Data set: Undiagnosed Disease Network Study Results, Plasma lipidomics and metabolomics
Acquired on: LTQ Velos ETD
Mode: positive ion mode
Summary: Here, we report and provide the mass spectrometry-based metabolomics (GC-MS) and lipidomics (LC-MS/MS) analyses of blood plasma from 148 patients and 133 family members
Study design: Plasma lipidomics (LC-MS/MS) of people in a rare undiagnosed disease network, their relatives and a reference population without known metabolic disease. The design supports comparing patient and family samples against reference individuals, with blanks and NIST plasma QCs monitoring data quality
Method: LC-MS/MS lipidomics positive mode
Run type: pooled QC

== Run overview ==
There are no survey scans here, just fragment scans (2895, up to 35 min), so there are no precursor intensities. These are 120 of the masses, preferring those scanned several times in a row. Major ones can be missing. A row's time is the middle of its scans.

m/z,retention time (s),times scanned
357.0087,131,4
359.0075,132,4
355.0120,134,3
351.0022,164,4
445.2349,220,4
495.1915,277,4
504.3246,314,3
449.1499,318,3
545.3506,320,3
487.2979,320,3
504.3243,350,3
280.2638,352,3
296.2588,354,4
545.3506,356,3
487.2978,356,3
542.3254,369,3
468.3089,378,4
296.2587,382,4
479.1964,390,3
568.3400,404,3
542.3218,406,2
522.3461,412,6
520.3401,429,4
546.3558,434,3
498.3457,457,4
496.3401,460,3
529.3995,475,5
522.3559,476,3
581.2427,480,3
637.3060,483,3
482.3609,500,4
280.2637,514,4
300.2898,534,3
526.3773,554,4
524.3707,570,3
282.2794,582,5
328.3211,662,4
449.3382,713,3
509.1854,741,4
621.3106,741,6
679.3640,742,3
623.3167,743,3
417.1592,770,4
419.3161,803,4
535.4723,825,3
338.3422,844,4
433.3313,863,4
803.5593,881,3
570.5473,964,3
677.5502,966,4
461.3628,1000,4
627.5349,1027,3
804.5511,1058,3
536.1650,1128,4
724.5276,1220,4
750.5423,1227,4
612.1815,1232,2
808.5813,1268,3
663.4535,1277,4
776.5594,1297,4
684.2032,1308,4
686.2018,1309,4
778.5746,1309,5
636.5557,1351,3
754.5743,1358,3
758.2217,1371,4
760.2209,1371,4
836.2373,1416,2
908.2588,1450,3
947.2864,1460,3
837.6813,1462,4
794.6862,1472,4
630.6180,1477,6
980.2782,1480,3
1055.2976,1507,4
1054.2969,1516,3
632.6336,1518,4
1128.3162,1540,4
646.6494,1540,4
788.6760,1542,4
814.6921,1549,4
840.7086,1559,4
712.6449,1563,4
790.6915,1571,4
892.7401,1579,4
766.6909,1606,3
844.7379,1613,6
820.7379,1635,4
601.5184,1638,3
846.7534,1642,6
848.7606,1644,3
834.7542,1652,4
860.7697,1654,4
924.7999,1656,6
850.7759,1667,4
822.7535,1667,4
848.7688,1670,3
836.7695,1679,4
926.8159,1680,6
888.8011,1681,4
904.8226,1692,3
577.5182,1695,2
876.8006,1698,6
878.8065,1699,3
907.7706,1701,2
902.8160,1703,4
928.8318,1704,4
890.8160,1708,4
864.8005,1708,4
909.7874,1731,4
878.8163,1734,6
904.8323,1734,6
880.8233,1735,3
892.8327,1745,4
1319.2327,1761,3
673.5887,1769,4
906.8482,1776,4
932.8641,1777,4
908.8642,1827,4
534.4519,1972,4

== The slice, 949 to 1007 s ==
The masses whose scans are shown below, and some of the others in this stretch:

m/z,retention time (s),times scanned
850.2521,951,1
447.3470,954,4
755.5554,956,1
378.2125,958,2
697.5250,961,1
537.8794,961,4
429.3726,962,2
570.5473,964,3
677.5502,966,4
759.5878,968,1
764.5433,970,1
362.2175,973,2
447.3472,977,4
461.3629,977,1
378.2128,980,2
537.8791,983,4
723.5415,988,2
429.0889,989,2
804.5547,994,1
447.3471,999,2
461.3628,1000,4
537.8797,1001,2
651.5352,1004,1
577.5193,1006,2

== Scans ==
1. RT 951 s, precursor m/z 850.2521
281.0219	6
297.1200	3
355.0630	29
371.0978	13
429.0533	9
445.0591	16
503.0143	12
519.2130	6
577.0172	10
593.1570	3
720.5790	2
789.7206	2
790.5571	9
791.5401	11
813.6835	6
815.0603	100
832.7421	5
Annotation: Reads as siloxane background ion. This scan alone may not settle the call. Confidence 0.93.

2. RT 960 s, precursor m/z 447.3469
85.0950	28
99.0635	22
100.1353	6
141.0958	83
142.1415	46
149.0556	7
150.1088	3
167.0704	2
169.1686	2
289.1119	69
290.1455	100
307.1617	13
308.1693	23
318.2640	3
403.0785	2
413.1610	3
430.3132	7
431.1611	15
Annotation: Tentative composition C28H47O4+. Some main peaks are unassigned, so the spectrum may be mixed.

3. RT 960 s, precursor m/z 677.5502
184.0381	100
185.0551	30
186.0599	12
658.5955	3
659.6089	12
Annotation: Tentative composition C37H76N2O6P+. What was isolated is the M+2 isotope of that ion.

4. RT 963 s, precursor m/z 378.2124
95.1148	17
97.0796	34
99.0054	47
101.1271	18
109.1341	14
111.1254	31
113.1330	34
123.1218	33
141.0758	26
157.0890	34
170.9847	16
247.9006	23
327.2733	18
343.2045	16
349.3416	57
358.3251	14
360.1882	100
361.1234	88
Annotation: Tentative composition C17H32NO8+. This scan alone may not settle the call. Some main peaks are unassigned, so the spectrum may be mixed.

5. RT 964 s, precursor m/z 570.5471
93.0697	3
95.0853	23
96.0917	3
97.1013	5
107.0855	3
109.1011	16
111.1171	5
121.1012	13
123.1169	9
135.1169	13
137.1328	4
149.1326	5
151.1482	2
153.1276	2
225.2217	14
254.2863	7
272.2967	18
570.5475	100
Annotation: Small ions: 153.1276 C10H17O+, 151.1482 C11H19+, 149.1326 C11H17+, 137.1328 C10H17+, 135.1169 C10H15+, 123.1169 C9H15+, 121.1012 C9H13+, 111.1171 C8H15+, 109.1011 C8H13+, 107.0855 C8H11+, 97.1013 C7H13+, 95.0853 C7H11+, 93.0697 C7H9+. No formula scored well. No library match.

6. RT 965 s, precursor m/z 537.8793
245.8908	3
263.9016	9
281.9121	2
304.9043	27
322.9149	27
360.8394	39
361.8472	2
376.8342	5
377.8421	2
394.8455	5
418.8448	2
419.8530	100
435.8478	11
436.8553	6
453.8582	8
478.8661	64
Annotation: Reads as inorganic or metal-containing ion. Confidence 0.80.

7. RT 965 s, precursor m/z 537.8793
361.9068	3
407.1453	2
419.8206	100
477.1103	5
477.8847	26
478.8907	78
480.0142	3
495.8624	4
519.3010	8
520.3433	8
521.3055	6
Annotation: Reads as inorganic or metal-containing ion. Confidence 0.65.

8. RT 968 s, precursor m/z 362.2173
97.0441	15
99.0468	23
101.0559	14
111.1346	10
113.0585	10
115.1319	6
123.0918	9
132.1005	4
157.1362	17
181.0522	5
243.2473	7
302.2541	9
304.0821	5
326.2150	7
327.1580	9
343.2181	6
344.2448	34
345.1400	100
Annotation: The ion is C17H32NO7+. This scan alone may not settle the call.

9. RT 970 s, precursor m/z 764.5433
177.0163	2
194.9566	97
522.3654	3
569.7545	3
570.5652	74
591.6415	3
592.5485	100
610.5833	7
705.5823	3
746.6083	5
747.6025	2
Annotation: Tentative composition C40H79NO10P+. This scan alone may not settle the call.

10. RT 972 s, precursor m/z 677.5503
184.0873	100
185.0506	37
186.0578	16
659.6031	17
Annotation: Tentative composition C37H76N2O6P+. What was isolated is the M+2 isotope of that ion.

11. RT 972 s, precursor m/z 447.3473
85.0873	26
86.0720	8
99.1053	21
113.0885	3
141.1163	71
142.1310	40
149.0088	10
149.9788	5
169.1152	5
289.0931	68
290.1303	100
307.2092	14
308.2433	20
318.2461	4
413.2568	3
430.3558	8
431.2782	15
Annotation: Tentative composition C28H47O4+. This scan alone may not settle the call. Some main peaks are unassigned, so the spectrum may be mixed.

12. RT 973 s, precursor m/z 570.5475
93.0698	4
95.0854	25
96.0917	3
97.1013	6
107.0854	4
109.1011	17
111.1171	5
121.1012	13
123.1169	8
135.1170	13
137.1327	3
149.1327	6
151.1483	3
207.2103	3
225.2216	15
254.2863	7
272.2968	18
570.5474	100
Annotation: Small ions: 151.1483 C11H19+, 149.1327 C11H17+, 137.1327 C10H17+, 135.1170 C10H15+, 123.1169 C9H15+, 121.1012 C9H13+, 111.1171 C8H15+, 109.1011 C8H13+, 107.0854 C8H11+, 97.1013 C7H13+, 95.0854 C7H11+, 93.0698 C7H9+. No formula scored well. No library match.

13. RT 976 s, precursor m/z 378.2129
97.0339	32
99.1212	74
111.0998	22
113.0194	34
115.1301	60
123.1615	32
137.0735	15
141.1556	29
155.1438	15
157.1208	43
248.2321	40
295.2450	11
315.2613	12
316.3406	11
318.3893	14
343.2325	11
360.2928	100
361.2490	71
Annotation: Tentative composition C17H32NO8+. This scan alone may not settle the call.

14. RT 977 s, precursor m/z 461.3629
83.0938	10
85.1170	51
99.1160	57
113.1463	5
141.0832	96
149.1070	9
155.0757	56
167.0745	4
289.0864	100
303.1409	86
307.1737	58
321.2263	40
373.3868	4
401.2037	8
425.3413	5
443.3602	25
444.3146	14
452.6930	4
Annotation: The ion is C29H49O4+. This scan alone may not settle the call. Some main peaks are unassigned, so the spectrum may be mixed.

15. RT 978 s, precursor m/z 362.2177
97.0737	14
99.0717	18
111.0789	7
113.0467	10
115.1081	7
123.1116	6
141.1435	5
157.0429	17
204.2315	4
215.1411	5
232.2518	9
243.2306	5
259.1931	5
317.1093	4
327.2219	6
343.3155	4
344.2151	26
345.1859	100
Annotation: The ion is C17H32NO7+. This scan alone may not settle the call.

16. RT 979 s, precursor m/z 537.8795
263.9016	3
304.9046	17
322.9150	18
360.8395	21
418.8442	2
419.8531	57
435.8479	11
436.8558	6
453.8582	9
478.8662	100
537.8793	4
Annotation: Reads as inorganic or metal-containing ion. Confidence 0.80.

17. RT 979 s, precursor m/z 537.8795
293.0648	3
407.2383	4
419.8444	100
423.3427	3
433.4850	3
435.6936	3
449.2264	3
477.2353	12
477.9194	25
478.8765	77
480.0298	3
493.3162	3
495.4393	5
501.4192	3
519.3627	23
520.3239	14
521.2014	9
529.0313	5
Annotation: Reads as inorganic or metal-containing ion. This scan alone may not settle the call. Confidence 0.78.

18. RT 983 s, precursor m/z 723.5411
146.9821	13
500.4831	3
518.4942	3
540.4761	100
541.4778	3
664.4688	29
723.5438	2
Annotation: Tentatively the lipid SM 34:2;O2 (C39H77N2O6P, [M+Na]+). Confidence 0.54.
Peaks:
- 146.9821 C2H5NaO4P+
- 664.4688 C36H68NNaO6P+ (loss of C3H9N)
- 723.5438 C39H77N2NaO6P+ precursor

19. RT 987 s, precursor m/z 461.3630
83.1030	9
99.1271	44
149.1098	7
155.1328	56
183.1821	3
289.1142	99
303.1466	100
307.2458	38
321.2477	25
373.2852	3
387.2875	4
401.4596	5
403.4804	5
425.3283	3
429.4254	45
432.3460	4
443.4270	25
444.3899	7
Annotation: Tentative composition C29H49O4+. This scan alone may not settle the call. Some main peaks are unassigned, so the spectrum may be mixed.

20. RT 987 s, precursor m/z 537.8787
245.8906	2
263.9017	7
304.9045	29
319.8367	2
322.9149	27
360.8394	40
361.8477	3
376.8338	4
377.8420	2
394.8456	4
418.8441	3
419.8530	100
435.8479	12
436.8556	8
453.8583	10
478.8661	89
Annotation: Reads as inorganic or metal-containing ion. Confidence 0.80.

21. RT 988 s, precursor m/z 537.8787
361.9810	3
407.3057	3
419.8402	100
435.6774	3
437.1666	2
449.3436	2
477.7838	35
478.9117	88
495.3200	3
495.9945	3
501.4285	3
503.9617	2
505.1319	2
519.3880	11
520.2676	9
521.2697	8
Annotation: Reads as inorganic or metal-containing ion. This scan alone may not settle the call. Confidence 0.78.

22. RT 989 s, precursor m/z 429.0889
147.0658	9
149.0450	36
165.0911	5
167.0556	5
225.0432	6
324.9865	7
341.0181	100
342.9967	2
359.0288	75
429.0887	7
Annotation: Reads as siloxane background ion. Confidence 0.95.

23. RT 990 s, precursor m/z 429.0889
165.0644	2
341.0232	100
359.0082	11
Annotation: Reads as siloxane background ion. This scan alone may not settle the call. Confidence 0.93.

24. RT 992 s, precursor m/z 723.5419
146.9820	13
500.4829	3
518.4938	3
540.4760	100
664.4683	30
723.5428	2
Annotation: Tentatively the lipid SM 34:2;O2 (C39H77N2O6P, [M+Na]+). Confidence 0.54.
Peaks:
- 146.9820 C2H5NaO4P+
- 664.4683 C36H68NNaO6P+ (loss of C3H9N)
- 723.5428 C39H77N2NaO6P+ precursor

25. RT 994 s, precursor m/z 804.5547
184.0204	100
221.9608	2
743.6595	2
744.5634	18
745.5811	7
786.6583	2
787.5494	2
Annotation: Tentative composition C46H79NO8P+. This scan alone may not settle the call.

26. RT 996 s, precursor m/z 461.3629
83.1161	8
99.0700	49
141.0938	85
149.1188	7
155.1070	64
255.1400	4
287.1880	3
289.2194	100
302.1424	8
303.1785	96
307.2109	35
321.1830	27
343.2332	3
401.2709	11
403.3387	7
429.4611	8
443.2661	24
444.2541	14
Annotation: The ion is C29H49O4+. This scan alone may not settle the call. Some main peaks are unassigned, so the spectrum may be mixed.

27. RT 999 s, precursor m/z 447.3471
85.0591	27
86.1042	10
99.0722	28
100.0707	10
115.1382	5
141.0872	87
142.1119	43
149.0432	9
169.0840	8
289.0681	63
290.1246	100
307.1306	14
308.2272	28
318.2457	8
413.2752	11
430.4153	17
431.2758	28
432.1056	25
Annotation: Tentative composition C28H47O4+. This scan alone may not settle the call. Some main peaks are unassigned, so the spectrum may be mixed.

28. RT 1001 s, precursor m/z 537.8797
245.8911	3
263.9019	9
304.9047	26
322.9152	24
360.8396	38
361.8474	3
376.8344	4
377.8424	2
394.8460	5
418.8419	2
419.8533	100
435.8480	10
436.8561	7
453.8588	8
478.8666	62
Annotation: Reads as inorganic or metal-containing ion. Confidence 0.80.

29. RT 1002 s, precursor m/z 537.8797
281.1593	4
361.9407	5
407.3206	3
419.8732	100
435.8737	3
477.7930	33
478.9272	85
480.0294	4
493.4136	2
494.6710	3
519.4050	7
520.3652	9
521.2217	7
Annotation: Reads as inorganic or metal-containing ion. Confidence 0.65.

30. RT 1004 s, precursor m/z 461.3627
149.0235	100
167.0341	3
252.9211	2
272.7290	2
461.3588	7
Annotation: Tentative composition C29H49O4+. Confidence 0.87. Class: Benzene and substituted derivatives.
Peaks:
- 149.0235 C8H5O3+
- 461.3588 C29H49O4+ precursor
Possible structures for C29H48O4 [M+H]+ (probability):
- 2-henicosoxycarbonylbenzoic acid, CCCCCCCCCCCCCCCCCCCCCOC(=O)c1ccccc1C(=O)O 25%
- 1-O-decyl 2-O-undecyl benzene-1,2-dicarboxylate, CCCCCCCCCCCOC(=O)c1ccccc1C(=O)OCCCCCCCCCC 11%
- 2-O-heptan-2-yl 1-O-tetradecyl benzene-1,2-dicarboxylate, CCCCCCCCCCCCCCOC(=O)c1ccccc1C(=O)OC(C)CCCCC 4%
- 1-O-octyl 2-O-tridecyl benzene-1,2-dicarboxylate, CCCCCCCCCCCCCOC(=O)c1ccccc1C(=O)OCCCCCCCC 4%
- not listed 56%

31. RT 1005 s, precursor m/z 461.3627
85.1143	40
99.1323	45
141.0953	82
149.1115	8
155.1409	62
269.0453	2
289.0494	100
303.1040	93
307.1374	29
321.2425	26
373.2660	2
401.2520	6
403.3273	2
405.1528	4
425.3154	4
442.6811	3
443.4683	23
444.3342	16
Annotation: Tentative composition C29H49O4+. This scan alone may not settle the call. Some main peaks are unassigned, so the spectrum may be mixed.

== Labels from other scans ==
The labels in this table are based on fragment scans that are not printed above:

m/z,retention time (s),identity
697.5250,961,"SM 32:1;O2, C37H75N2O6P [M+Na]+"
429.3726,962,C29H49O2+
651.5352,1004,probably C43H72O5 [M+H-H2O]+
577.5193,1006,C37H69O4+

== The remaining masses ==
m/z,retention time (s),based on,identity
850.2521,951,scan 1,probably a siloxane background ion
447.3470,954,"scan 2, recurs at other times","tentatively C28H47O4+ (the spectrum may be mixed) (perhaps background, or a peak's tail)"
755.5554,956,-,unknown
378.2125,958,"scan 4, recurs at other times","tentatively C17H32NO8+ (the spectrum may be mixed) (perhaps background, or a peak's tail)"
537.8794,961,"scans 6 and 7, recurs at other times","probably an inorganic or metal-containing ion (perhaps background, or a peak's tail)"
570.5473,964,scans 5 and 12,unknown
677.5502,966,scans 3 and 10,perhaps an isotope peak of C37H76N2O6P+
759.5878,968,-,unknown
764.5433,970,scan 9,tentatively C40H79NO10P+
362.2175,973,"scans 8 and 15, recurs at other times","probably C17H32NO7+ (perhaps background, or a peak's tail)"
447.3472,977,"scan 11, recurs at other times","tentatively C28H47O4+ (the spectrum may be mixed) (perhaps background, or a peak's tail)"
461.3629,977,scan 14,probably C29H49O4+ (the spectrum may be mixed)
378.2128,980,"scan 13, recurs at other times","tentatively C17H32NO8+ (perhaps background, or a peak's tail)"
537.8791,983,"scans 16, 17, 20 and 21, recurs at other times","probably an inorganic or metal-containing ion (perhaps background, or a peak's tail)"
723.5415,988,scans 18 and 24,"tentatively SM 34:2;O2, C39H77N2O6P [M+Na]+"
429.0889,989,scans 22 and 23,probably a siloxane background ion
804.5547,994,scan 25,tentatively C46H79NO8P+
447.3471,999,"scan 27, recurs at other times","tentatively C28H47O4+ (the spectrum may be mixed) (perhaps background, or a peak's tail)"
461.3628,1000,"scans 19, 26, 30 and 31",tentatively C29H49O4+ (the spectrum may be mixed)
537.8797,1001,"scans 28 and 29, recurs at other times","probably an inorganic or metal-containing ion (perhaps background, or a peak's tail)"